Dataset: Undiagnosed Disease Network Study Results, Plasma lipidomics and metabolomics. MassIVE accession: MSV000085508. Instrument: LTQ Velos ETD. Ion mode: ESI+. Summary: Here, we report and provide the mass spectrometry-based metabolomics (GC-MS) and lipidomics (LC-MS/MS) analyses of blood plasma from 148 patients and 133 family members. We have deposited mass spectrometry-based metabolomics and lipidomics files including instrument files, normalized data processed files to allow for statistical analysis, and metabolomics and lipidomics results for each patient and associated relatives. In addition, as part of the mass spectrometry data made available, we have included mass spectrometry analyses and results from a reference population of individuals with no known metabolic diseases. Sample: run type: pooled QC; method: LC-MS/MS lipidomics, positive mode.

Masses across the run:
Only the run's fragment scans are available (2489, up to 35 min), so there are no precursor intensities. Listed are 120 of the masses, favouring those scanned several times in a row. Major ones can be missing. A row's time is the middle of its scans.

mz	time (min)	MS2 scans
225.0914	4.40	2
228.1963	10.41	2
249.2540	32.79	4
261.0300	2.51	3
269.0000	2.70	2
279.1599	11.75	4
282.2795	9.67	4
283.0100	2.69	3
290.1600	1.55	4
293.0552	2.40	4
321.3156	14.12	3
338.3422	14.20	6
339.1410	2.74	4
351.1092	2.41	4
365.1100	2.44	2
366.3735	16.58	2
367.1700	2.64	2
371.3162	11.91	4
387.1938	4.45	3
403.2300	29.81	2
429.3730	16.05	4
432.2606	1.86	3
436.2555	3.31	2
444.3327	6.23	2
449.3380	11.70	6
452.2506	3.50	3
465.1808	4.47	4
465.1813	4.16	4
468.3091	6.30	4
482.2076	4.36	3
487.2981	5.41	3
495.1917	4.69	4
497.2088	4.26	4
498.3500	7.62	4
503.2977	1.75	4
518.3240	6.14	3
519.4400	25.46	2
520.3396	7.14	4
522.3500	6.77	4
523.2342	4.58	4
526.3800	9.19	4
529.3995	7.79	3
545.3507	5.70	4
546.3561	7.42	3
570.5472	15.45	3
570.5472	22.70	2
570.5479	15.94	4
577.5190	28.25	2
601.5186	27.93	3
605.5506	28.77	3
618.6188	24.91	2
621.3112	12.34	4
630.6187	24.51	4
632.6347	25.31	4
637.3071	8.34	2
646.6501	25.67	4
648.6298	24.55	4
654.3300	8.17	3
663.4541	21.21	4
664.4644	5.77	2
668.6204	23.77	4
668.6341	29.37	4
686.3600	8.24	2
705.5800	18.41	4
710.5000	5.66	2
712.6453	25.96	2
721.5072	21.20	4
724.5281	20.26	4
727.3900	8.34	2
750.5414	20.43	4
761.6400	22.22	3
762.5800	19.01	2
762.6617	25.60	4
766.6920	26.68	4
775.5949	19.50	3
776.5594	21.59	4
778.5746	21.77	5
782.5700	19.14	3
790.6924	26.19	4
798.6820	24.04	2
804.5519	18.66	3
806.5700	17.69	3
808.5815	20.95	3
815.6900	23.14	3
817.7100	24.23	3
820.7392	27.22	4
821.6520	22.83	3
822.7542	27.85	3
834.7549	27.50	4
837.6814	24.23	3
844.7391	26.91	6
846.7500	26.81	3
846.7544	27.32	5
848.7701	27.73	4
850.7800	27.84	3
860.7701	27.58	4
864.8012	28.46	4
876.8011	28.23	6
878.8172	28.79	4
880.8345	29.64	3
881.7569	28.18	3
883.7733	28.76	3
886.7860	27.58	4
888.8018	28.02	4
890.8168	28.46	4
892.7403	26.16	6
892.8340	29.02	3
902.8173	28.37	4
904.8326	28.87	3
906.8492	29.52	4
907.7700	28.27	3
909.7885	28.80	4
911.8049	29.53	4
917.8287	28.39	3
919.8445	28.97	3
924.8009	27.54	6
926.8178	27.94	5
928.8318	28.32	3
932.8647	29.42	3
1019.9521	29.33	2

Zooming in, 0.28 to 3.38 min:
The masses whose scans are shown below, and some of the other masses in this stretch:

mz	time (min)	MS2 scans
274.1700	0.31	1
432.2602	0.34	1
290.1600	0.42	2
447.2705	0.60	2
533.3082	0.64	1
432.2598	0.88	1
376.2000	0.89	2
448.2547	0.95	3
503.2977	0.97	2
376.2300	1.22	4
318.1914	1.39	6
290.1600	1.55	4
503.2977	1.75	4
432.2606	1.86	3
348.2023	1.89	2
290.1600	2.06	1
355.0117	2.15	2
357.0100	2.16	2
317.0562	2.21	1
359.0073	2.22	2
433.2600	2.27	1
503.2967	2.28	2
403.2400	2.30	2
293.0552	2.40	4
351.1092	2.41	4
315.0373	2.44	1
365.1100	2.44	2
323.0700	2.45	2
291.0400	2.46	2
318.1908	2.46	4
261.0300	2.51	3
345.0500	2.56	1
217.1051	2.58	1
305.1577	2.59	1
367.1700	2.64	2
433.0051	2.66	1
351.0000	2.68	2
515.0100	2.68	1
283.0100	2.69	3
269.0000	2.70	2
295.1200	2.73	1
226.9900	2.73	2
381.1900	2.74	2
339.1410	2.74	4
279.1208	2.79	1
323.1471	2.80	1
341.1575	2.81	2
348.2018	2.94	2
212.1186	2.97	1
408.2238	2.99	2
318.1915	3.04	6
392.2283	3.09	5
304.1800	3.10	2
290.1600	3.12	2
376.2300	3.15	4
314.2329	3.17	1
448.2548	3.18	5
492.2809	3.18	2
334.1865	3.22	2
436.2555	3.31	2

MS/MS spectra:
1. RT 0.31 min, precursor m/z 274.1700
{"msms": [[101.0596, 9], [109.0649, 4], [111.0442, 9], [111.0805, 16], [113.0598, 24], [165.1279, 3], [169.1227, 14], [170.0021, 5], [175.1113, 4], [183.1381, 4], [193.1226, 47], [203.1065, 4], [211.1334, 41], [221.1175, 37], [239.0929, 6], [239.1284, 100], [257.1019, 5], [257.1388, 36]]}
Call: Unknown.

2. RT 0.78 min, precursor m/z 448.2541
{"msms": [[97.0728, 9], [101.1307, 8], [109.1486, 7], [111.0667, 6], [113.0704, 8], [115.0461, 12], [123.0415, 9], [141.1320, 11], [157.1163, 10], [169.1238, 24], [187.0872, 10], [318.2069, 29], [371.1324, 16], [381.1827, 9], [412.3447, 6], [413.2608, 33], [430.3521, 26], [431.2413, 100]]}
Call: Low-mass fragments fit 113.0704 C5H9N2O+, 111.0667 C4H7N4+.

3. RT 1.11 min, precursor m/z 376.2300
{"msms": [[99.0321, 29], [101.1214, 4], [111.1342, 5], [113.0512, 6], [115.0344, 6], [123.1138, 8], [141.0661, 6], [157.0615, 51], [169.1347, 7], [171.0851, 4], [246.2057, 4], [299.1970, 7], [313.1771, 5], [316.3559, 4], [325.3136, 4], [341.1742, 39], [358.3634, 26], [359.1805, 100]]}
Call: Low-mass fragments fit 169.1347 C9H17N2O+, 141.0661 C6H9N2O2+.

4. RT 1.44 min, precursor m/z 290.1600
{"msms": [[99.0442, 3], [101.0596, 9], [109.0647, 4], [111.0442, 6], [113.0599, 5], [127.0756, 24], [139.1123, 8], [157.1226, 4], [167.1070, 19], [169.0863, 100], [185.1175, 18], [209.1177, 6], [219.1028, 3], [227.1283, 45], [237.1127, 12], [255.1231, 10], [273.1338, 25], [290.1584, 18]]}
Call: C13H24NO6+; most likely C13H20O6 as [M+NH4]+. No structure assigned.
Candidates for C13H20O6 [M+NH4]+, with the chance of each: 6,8-dioxotridecanedioic acid, O=C(O)CCCCC(=O)CC(=O)CCCCC(=O)O 5%; CCC1CC(=O)OC(C)CC(=O)OC(C)CC(=O)O1 3%; CC(C)(CC(=O)CC(=O)CC(C)(C)C(=O)O)C(=O)O (in silico) 3%; not listed 89%
Annotated peaks: m/z 290.1584 precursor; m/z 273.1338 C13H21O6+ (NH3 lost); m/z 255.1231 C13H19O5+ (H2O + NH3 lost); m/z 237.1127 C13H17O4+ (2 H2O + NH3 lost); m/z 227.1283 C12H19O4+ (CH5NO2 lost); m/z 209.1177 C12H17O3+; m/z 185.1175 C10H17O3+ (C3H7NO3 lost); m/z 169.0863 C9H13O3+ (C4H11NO3 lost); m/z 167.1070 C10H15O2+ (C3H9NO4 lost); m/z 139.1123 C9H15O+ (C4H9NO5 lost); m/z 127.0756 C7H11O2+ (C6H13NO4 lost); m/z 113.0599 C6H9O2+ (C7H15NO4 lost); m/z 111.0442 C6H7O2+ (C7H17NO4 lost); m/z 109.0647 C7H9O+ (C6H15NO5 lost); m/z 101.0596 C5H9O2+ (C8H15NO4 lost)

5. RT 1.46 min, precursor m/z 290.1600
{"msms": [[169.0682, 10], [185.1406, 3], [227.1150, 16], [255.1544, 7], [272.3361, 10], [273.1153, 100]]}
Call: Ion formula C13H24NO6+; adduct and structure open. This scan alone may not settle the call. Some main peaks are unassigned, so the spectrum may be mixed.

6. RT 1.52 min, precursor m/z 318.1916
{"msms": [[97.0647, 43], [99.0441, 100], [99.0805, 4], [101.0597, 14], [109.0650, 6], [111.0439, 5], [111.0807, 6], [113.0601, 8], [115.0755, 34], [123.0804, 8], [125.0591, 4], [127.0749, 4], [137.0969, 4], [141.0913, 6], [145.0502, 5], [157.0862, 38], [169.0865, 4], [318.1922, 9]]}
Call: Ion formula C15H28NO6+; adduct and structure open.
Annotated peaks: m/z 318.1922 precursor; m/z 169.0865 C9H13O3+ (C6H15NO3 lost); m/z 157.0862 C8H13O3+ (C7H15NO3 lost); m/z 145.0502 C6H9O4+ (C9H19NO2 lost); m/z 141.0913 C8H13O2+ (C7H15NO4 lost); m/z 137.0969 C9H13O+ (C6H15NO5 lost); m/z 123.0804 C8H11O+ (C7H17NO5 lost); m/z 115.0755 C6H11O2+; m/z 113.0601 C6H9O2+; m/z 111.0807 C7H11O+; m/z 111.0439 C6H7O2+; m/z 109.0650 C7H9O+; m/z 101.0597 C5H9O2+; m/z 99.0441 C5H7O2+; m/z 97.0647 C6H9O+

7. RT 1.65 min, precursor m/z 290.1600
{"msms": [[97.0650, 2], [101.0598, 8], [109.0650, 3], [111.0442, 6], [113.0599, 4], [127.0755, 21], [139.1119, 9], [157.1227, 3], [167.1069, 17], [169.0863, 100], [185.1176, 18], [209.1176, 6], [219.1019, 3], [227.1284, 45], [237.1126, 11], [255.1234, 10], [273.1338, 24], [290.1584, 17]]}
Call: C13H24NO6+; most likely C13H20O6 as [M+NH4]+. No structure assigned.
Candidates for C13H20O6 [M+NH4]+, with the chance of each: 6,8-dioxotridecanedioic acid, O=C(O)CCCCC(=O)CC(=O)CCCCC(=O)O 5%; CCC1CC(=O)OC(C)CC(=O)OC(C)CC(=O)O1 3%; CC(C)(CC(=O)CC(=O)CC(C)(C)C(=O)O)C(=O)O (in silico) 3%; not listed 89%
Annotated peaks: m/z 290.1584 precursor; m/z 273.1338 C13H21O6+ (NH3 lost); m/z 255.1234 C13H19O5+ (H2O + NH3 lost); m/z 237.1126 C13H17O4+ (2 H2O + NH3 lost); m/z 227.1284 C12H19O4+ (CH5NO2 lost); m/z 209.1176 C12H17O3+; m/z 185.1176 C10H17O3+ (C3H7NO3 lost); m/z 169.0863 C9H13O3+ (C4H11NO3 lost); m/z 167.1069 C10H15O2+ (C3H9NO4 lost); m/z 139.1119 C9H15O+ (C4H9NO5 lost); m/z 127.0755 C7H11O2+ (C6H13NO4 lost); m/z 111.0442 C6H7O2+ (C7H17NO4 lost); m/z 101.0598 C5H9O2+ (C8H15NO4 lost)

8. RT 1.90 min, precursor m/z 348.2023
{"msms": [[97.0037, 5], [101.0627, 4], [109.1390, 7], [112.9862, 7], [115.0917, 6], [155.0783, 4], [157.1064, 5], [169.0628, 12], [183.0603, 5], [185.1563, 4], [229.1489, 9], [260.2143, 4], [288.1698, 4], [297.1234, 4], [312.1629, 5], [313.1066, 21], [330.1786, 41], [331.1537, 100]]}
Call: Best ion formula, uncertain: C16H30NO7+. This scan alone may not settle the call. Some main peaks are unassigned, so the spectrum may be mixed.

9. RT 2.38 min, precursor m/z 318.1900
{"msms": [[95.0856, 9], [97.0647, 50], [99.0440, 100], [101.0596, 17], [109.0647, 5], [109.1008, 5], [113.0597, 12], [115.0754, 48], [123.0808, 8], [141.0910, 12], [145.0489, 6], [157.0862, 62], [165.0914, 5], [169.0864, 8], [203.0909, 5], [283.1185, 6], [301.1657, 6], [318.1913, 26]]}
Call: C15H28NO6+; most likely C15H24O6 as [M+NH4]+. No structure assigned.
Annotated peaks: m/z 318.1913 precursor; m/z 301.1657 C15H25O6+ (NH3 lost); m/z 203.0909 C9H15O5+ (C6H13NO lost); m/z 169.0864 C9H13O3+ (C6H15NO3 lost); m/z 165.0914 C10H13O2+; m/z 157.0862 C8H13O3+ (C7H15NO3 lost); m/z 145.0489 C6H9O4+ (C9H19NO2 lost); m/z 141.0910 C8H13O2+ (C7H15NO4 lost); m/z 123.0808 C8H11O+ (C7H17NO5 lost); m/z 115.0754 C6H11O2+; m/z 113.0597 C6H9O2+; m/z 109.1008 C8H13+; m/z 109.0647 C7H9O+; m/z 101.0596 C5H9O2+; m/z 99.0440 C5H7O2+; m/z 97.0647 C6H9O+; m/z 95.0856 C7H11+

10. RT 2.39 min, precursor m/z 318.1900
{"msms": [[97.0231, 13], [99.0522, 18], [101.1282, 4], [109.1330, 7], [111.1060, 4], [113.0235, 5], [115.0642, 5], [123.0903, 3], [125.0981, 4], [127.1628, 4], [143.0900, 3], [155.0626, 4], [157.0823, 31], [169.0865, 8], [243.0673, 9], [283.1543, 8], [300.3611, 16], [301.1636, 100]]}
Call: C15H28NO6+; most likely C15H24O6 as [M+NH4]+. No structure assigned. This scan alone may not settle the call.
Annotated peaks: m/z 301.1636 C15H25O6+ (NH3 lost); m/z 283.1543 C15H23O5+ (H2O + NH3 lost); m/z 169.0865 C9H13O3+ (C6H15NO3 lost); m/z 113.0235 C5H5O3+

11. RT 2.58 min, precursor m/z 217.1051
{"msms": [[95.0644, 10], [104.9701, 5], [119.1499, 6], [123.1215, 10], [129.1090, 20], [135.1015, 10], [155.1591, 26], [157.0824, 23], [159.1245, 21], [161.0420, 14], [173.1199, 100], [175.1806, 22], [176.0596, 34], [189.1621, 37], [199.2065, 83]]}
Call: Mass differences fit C4H8 to 161.0420. Low-mass fragments fit 135.1015 C6H15O3+.

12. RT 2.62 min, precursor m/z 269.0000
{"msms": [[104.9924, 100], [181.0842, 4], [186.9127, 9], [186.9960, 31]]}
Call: Reads as salt cluster ion (C6H9O6Na4+). This scan alone may not settle the call.

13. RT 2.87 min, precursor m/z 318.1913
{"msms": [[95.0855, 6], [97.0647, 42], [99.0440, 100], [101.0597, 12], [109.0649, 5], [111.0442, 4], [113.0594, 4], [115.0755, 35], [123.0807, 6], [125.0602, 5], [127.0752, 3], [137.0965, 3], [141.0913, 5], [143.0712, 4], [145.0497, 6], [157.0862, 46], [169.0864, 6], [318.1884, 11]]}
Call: Ion formula C15H28NO6+; adduct and structure open.
Annotated peaks: m/z 318.1884 precursor; m/z 169.0864 C9H13O3+ (C6H15NO3 lost); m/z 157.0862 C8H13O3+ (C7H15NO3 lost); m/z 145.0497 C6H9O4+ (C9H19NO2 lost); m/z 141.0913 C8H13O2+ (C7H15NO4 lost); m/z 125.0602 C7H9O2+ (C8H19NO4 lost); m/z 123.0807 C8H11O+ (C7H17NO5 lost); m/z 115.0755 C6H11O2+; m/z 109.0649 C7H9O+; m/z 101.0597 C5H9O2+; m/z 99.0440 C5H7O2+; m/z 97.0647 C6H9O+; m/z 95.0855 C7H11+

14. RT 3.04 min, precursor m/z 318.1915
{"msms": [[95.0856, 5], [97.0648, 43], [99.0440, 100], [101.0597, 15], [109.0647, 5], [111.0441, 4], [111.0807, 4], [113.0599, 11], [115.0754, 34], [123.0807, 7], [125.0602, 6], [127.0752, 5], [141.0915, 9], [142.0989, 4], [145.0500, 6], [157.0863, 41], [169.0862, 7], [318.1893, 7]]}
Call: Ion formula C15H28NO6+; adduct and structure open.
Annotated peaks: m/z 318.1893 precursor; m/z 169.0862 C9H13O3+ (C6H15NO3 lost); m/z 157.0863 C8H13O3+ (C7H15NO3 lost); m/z 145.0500 C6H9O4+ (C9H19NO2 lost); m/z 141.0915 C8H13O2+ (C7H15NO4 lost); m/z 127.0752 C7H11O2+ (C8H17NO4 lost); m/z 125.0602 C7H9O2+ (C8H19NO4 lost); m/z 123.0807 C8H11O+ (C7H17NO5 lost); m/z 115.0754 C6H11O2+; m/z 113.0599 C6H9O2+; m/z 109.0647 C7H9O+; m/z 101.0597 C5H9O2+; m/z 99.0440 C5H7O2+; m/z 97.0648 C6H9O+; m/z 95.0856 C7H11+

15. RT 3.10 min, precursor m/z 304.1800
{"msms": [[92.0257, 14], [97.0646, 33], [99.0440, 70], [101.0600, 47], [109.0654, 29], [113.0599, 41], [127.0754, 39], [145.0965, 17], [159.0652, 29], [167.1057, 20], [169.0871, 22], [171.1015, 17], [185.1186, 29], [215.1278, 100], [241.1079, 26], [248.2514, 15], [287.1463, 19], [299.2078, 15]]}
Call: Low-mass fragments fit 145.0965 C6H13N2O2+, 113.0599 C6H9O2+, 109.0654 C7H9O+, 101.0600 C5H9O2+.

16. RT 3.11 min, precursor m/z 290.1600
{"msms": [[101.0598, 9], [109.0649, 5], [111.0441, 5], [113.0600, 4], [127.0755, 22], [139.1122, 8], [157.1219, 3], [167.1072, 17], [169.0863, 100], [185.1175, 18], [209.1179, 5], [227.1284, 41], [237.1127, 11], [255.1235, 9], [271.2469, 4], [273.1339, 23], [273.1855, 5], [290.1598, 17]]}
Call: C13H24NO6+; most likely C13H20O6 as [M+NH4]+. No structure assigned.
Candidates for C13H20O6 [M+NH4]+, with the chance of each: 6,8-dioxotridecanedioic acid, O=C(O)CCCCC(=O)CC(=O)CCCCC(=O)O 5%; CCC1CC(=O)OC(C)CC(=O)OC(C)CC(=O)O1 3%; CC(C)(CC(=O)CC(=O)CC(C)(C)C(=O)O)C(=O)O (in silico) 3%; not listed 89%
Annotated peaks: m/z 290.1598 precursor; m/z 273.1339 C13H21O6+ (NH3 lost); m/z 255.1235 C13H19O5+ (H2O + NH3 lost); m/z 237.1127 C13H17O4+ (2 H2O + NH3 lost); m/z 227.1284 C12H19O4+ (CH5NO2 lost); m/z 209.1179 C12H17O3+; m/z 185.1175 C10H17O3+ (C3H7NO3 lost); m/z 169.0863 C9H13O3+ (C4H11NO3 lost); m/z 167.1072 C10H15O2+ (C3H9NO4 lost); m/z 139.1122 C9H15O+ (C4H9NO5 lost); m/z 127.0755 C7H11O2+ (C6H13NO4 lost); m/z 111.0441 C6H7O2+ (C7H17NO4 lost); m/z 109.0649 C7H9O+ (C6H15NO5 lost); m/z 101.0598 C5H9O2+ (C8H15NO4 lost)

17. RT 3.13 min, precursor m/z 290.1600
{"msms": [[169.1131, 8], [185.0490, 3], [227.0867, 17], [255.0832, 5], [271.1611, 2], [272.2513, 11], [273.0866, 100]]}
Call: Ion formula C13H24NO6+; adduct and structure open. This scan alone may not settle the call. Some main peaks are unassigned, so the spectrum may be mixed.

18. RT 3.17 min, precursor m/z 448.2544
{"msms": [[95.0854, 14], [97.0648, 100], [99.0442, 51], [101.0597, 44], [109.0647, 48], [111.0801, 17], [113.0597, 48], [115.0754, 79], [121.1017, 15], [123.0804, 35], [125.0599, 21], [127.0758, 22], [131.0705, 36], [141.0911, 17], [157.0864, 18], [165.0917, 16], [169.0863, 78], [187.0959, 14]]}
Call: Best ion formula, uncertain: C21H38NO9+.
Annotated peaks: m/z 187.0959 C9H15O4+; m/z 169.0863 C9H13O3+; m/z 165.0917 C10H13O2+; m/z 157.0864 C8H13O3+; m/z 141.0911 C8H13O2+; m/z 131.0705 C6H11O3+; m/z 127.0758 C7H11O2+; m/z 125.0599 C7H9O2+; m/z 123.0804 C8H11O+; m/z 121.1017 C9H13+; m/z 115.0754 C6H11O2+; m/z 113.0597 C6H9O2+; m/z 111.0801 C7H11O+; m/z 109.0647 C7H9O+; m/z 101.0597 C5H9O2+; m/z 99.0442 C5H7O2+; m/z 97.0648 C6H9O+; m/z 95.0854 C7H11+

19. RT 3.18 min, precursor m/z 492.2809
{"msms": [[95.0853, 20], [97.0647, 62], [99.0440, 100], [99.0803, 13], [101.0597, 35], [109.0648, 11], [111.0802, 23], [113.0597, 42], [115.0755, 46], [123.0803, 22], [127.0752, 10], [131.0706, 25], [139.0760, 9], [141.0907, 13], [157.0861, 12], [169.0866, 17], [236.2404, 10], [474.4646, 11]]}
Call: Ion formula C23H42NO10+; adduct and structure open.
Annotated peaks: m/z 169.0866 C9H13O3+; m/z 157.0861 C8H13O3+; m/z 141.0907 C8H13O2+; m/z 139.0760 C8H11O2+; m/z 131.0706 C6H11O3+; m/z 127.0752 C7H11O2+; m/z 123.0803 C8H11O+; m/z 115.0755 C6H11O2+; m/z 113.0597 C6H9O2+; m/z 111.0802 C7H11O+; m/z 109.0648 C7H9O+; m/z 101.0597 C5H9O2+; m/z 99.0803 C6H11O+; m/z 99.0440 C5H7O2+; m/z 97.0647 C6H9O+; m/z 95.0853 C7H11+

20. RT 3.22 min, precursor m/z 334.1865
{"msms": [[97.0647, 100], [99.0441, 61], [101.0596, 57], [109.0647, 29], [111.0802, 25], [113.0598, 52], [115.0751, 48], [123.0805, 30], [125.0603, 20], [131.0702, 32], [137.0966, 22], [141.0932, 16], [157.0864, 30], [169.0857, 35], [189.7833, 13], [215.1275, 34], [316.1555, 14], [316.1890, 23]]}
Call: C15H28NO7+; most likely C15H24O7 as [M+NH4]+. No structure assigned. This scan alone may not settle the call.
Annotated peaks: m/z 215.1275 C11H19O4+ (C4H9NO3 lost); m/z 169.0857 C9H13O3+ (C6H15NO4 lost); m/z 157.0864 C8H13O3+ (C7H15NO4 lost); m/z 137.0966 C9H13O+ (C6H15NO6 lost); m/z 131.0702 C6H11O3+; m/z 125.0603 C7H9O2+; m/z 123.0805 C8H11O+; m/z 115.0751 C6H11O2+; m/z 113.0598 C6H9O2+; m/z 111.0802 C7H11O+; m/z 109.0647 C7H9O+; m/z 101.0596 C5H9O2+; m/z 99.0441 C5H7O2+; m/z 97.0647 C6H9O+

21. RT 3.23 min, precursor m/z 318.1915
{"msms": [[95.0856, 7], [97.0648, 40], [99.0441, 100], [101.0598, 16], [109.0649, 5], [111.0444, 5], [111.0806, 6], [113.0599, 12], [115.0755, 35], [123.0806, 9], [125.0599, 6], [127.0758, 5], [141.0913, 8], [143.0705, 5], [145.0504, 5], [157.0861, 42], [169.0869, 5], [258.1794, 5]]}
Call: C15H28NO6+; most likely C15H24O6 as [M+NH4]+. No structure assigned.
Annotated peaks: m/z 169.0869 C9H13O3+ (C6H15NO3 lost); m/z 157.0861 C8H13O3+ (C7H15NO3 lost); m/z 145.0504 C6H9O4+ (C9H19NO2 lost); m/z 143.0705 C7H11O3+ (C8H17NO3 lost); m/z 141.0913 C8H13O2+ (C7H15NO4 lost); m/z 127.0758 C7H11O2+ (C8H17NO4 lost); m/z 125.0599 C7H9O2+ (C8H19NO4 lost); m/z 123.0806 C8H11O+ (C7H17NO5 lost); m/z 115.0755 C6H11O2+; m/z 113.0599 C6H9O2+; m/z 111.0806 C7H11O+; m/z 111.0444 C6H7O2+; m/z 109.0649 C7H9O+; m/z 101.0598 C5H9O2+; m/z 99.0441 C5H7O2+; m/z 97.0648 C6H9O+; m/z 95.0856 C7H11+

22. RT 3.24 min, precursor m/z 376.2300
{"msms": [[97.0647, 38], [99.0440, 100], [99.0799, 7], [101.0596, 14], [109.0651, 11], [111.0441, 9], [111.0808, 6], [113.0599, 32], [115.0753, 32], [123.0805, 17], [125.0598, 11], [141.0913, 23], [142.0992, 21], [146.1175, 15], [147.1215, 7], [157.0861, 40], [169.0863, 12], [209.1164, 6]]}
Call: Ranked ion formulas (unconfirmed): C16H35NNaO7+, score 0.77. The first would be C16H35NO7 as [M+Na]+. If C16H35NNaO7+: fragment formulas: 169.0863 C9H13O3+, 157.0861 C8H13O3+, 146.1175 C7H16NO2+, 141.0913 C8H13O2+, 125.0598 C7H9O2+, 123.0805 C8H11O+, 115.0753 C6H11O2+, 113.0599 C6H9O2+, 111.0808 C7H11O+, 111.0441 C6H7O2+, 109.0651 C7H9O+, 101.0596 C5H9O2+, 99.0799 C6H11O+, 99.0440 C5H7O2+, 97.0647 C6H9O+.

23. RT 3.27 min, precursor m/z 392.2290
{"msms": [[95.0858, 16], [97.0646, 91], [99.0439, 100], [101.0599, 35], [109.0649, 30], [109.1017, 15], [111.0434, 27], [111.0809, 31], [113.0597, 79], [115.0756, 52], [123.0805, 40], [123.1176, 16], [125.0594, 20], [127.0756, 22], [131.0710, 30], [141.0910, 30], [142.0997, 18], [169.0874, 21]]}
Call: Best ion formula, uncertain: C18H34NO8+.
Annotated peaks: m/z 141.0910 C8H13O2+; m/z 131.0710 C6H11O3+; m/z 127.0756 C7H11O2+; m/z 125.0594 C7H9O2+; m/z 123.1176 C9H15+; m/z 123.0805 C8H11O+; m/z 115.0756 C6H11O2+; m/z 113.0597 C6H9O2+; m/z 111.0809 C7H11O+; m/z 111.0434 C6H7O2+; m/z 109.1017 C8H13+; m/z 109.0649 C7H9O+; m/z 101.0599 C5H9O2+; m/z 99.0439 C5H7O2+; m/z 97.0646 C6H9O+; m/z 95.0858 C7H11+

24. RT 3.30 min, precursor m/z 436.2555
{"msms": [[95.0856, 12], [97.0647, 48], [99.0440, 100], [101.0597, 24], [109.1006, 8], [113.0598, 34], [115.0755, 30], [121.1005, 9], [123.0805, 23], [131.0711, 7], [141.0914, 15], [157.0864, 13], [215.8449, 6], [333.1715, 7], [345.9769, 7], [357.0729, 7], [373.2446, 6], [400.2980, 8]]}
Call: Low-mass fragments fit 157.0864 C8H13O3+, 141.0914 C8H13O2+, 131.0711 C6H11O3+, 121.1005 C9H13+, 109.1006 C8H13+, 95.0856 C7H11+. Ranked ion formulas (unconfirmed): C20H38NO9+, score 0.24.

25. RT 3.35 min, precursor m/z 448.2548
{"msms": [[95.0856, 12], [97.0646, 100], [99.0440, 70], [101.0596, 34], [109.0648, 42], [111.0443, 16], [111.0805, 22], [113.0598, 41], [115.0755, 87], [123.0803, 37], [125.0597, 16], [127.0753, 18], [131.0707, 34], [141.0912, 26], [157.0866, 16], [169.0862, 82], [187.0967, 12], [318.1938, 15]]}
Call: Best ion formula, uncertain: C21H38NO9+.
Annotated peaks: m/z 187.0967 C9H15O4+; m/z 169.0862 C9H13O3+; m/z 157.0866 C8H13O3+; m/z 141.0912 C8H13O2+; m/z 131.0707 C6H11O3+; m/z 127.0753 C7H11O2+; m/z 125.0597 C7H9O2+; m/z 123.0803 C8H11O+; m/z 115.0755 C6H11O2+; m/z 113.0598 C6H9O2+; m/z 111.0805 C7H11O+; m/z 111.0443 C6H7O2+; m/z 109.0648 C7H9O+; m/z 101.0596 C5H9O2+; m/z 99.0440 C5H7O2+; m/z 97.0646 C6H9O+; m/z 95.0856 C7H11+

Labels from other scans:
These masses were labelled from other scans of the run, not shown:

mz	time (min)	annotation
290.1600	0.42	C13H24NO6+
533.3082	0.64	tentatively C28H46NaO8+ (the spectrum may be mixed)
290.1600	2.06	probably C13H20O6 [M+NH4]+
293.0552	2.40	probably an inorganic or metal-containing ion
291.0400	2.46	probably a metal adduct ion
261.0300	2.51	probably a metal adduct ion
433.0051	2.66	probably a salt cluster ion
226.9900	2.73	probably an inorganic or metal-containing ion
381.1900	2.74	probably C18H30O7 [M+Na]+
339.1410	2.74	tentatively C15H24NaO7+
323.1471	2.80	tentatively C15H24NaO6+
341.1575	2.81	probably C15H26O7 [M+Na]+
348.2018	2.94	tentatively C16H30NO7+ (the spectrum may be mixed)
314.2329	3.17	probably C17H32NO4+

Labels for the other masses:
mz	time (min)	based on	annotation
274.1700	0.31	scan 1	unknown
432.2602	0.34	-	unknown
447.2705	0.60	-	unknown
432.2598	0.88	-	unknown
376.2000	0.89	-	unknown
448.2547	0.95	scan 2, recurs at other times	unknown (perhaps background, or a peak's tail)
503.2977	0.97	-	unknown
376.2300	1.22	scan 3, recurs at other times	unknown (perhaps background, or a peak's tail)
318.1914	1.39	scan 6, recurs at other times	C15H28NO6+ (perhaps background, or a peak's tail)
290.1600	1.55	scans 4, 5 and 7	probably C13H20O6 [M+NH4]+
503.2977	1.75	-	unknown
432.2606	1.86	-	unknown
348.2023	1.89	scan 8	tentatively C16H30NO7+ (the spectrum may be mixed)
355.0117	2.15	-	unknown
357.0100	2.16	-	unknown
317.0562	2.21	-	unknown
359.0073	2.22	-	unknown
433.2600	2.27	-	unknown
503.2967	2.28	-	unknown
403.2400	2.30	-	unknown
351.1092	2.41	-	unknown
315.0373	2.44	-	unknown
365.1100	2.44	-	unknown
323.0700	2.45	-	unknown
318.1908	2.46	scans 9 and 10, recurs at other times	probably C15H24O6 [M+NH4]+ (perhaps background, or a peak's tail)
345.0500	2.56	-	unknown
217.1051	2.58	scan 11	unknown
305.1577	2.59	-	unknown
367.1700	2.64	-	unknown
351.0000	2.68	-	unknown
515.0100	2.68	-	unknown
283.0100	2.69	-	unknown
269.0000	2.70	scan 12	probably a salt cluster ion
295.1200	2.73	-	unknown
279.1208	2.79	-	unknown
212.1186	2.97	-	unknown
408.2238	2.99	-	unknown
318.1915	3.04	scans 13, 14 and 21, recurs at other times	probably C15H24O6 [M+NH4]+ (perhaps background, or a peak's tail)
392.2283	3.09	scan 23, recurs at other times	tentatively C18H34NO8+ (perhaps background, or a peak's tail)
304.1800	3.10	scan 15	unknown
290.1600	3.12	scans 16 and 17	probably C13H20O6 [M+NH4]+
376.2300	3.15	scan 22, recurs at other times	unknown (perhaps background, or a peak's tail)
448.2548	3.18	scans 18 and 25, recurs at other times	tentatively C21H38NO9+ (perhaps background, or a peak's tail)
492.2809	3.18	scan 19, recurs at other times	C23H42NO10+ (perhaps background, or a peak's tail)
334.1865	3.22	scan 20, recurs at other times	probably C15H24O7 [M+NH4]+ (perhaps background, or a peak's tail)
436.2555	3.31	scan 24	unknown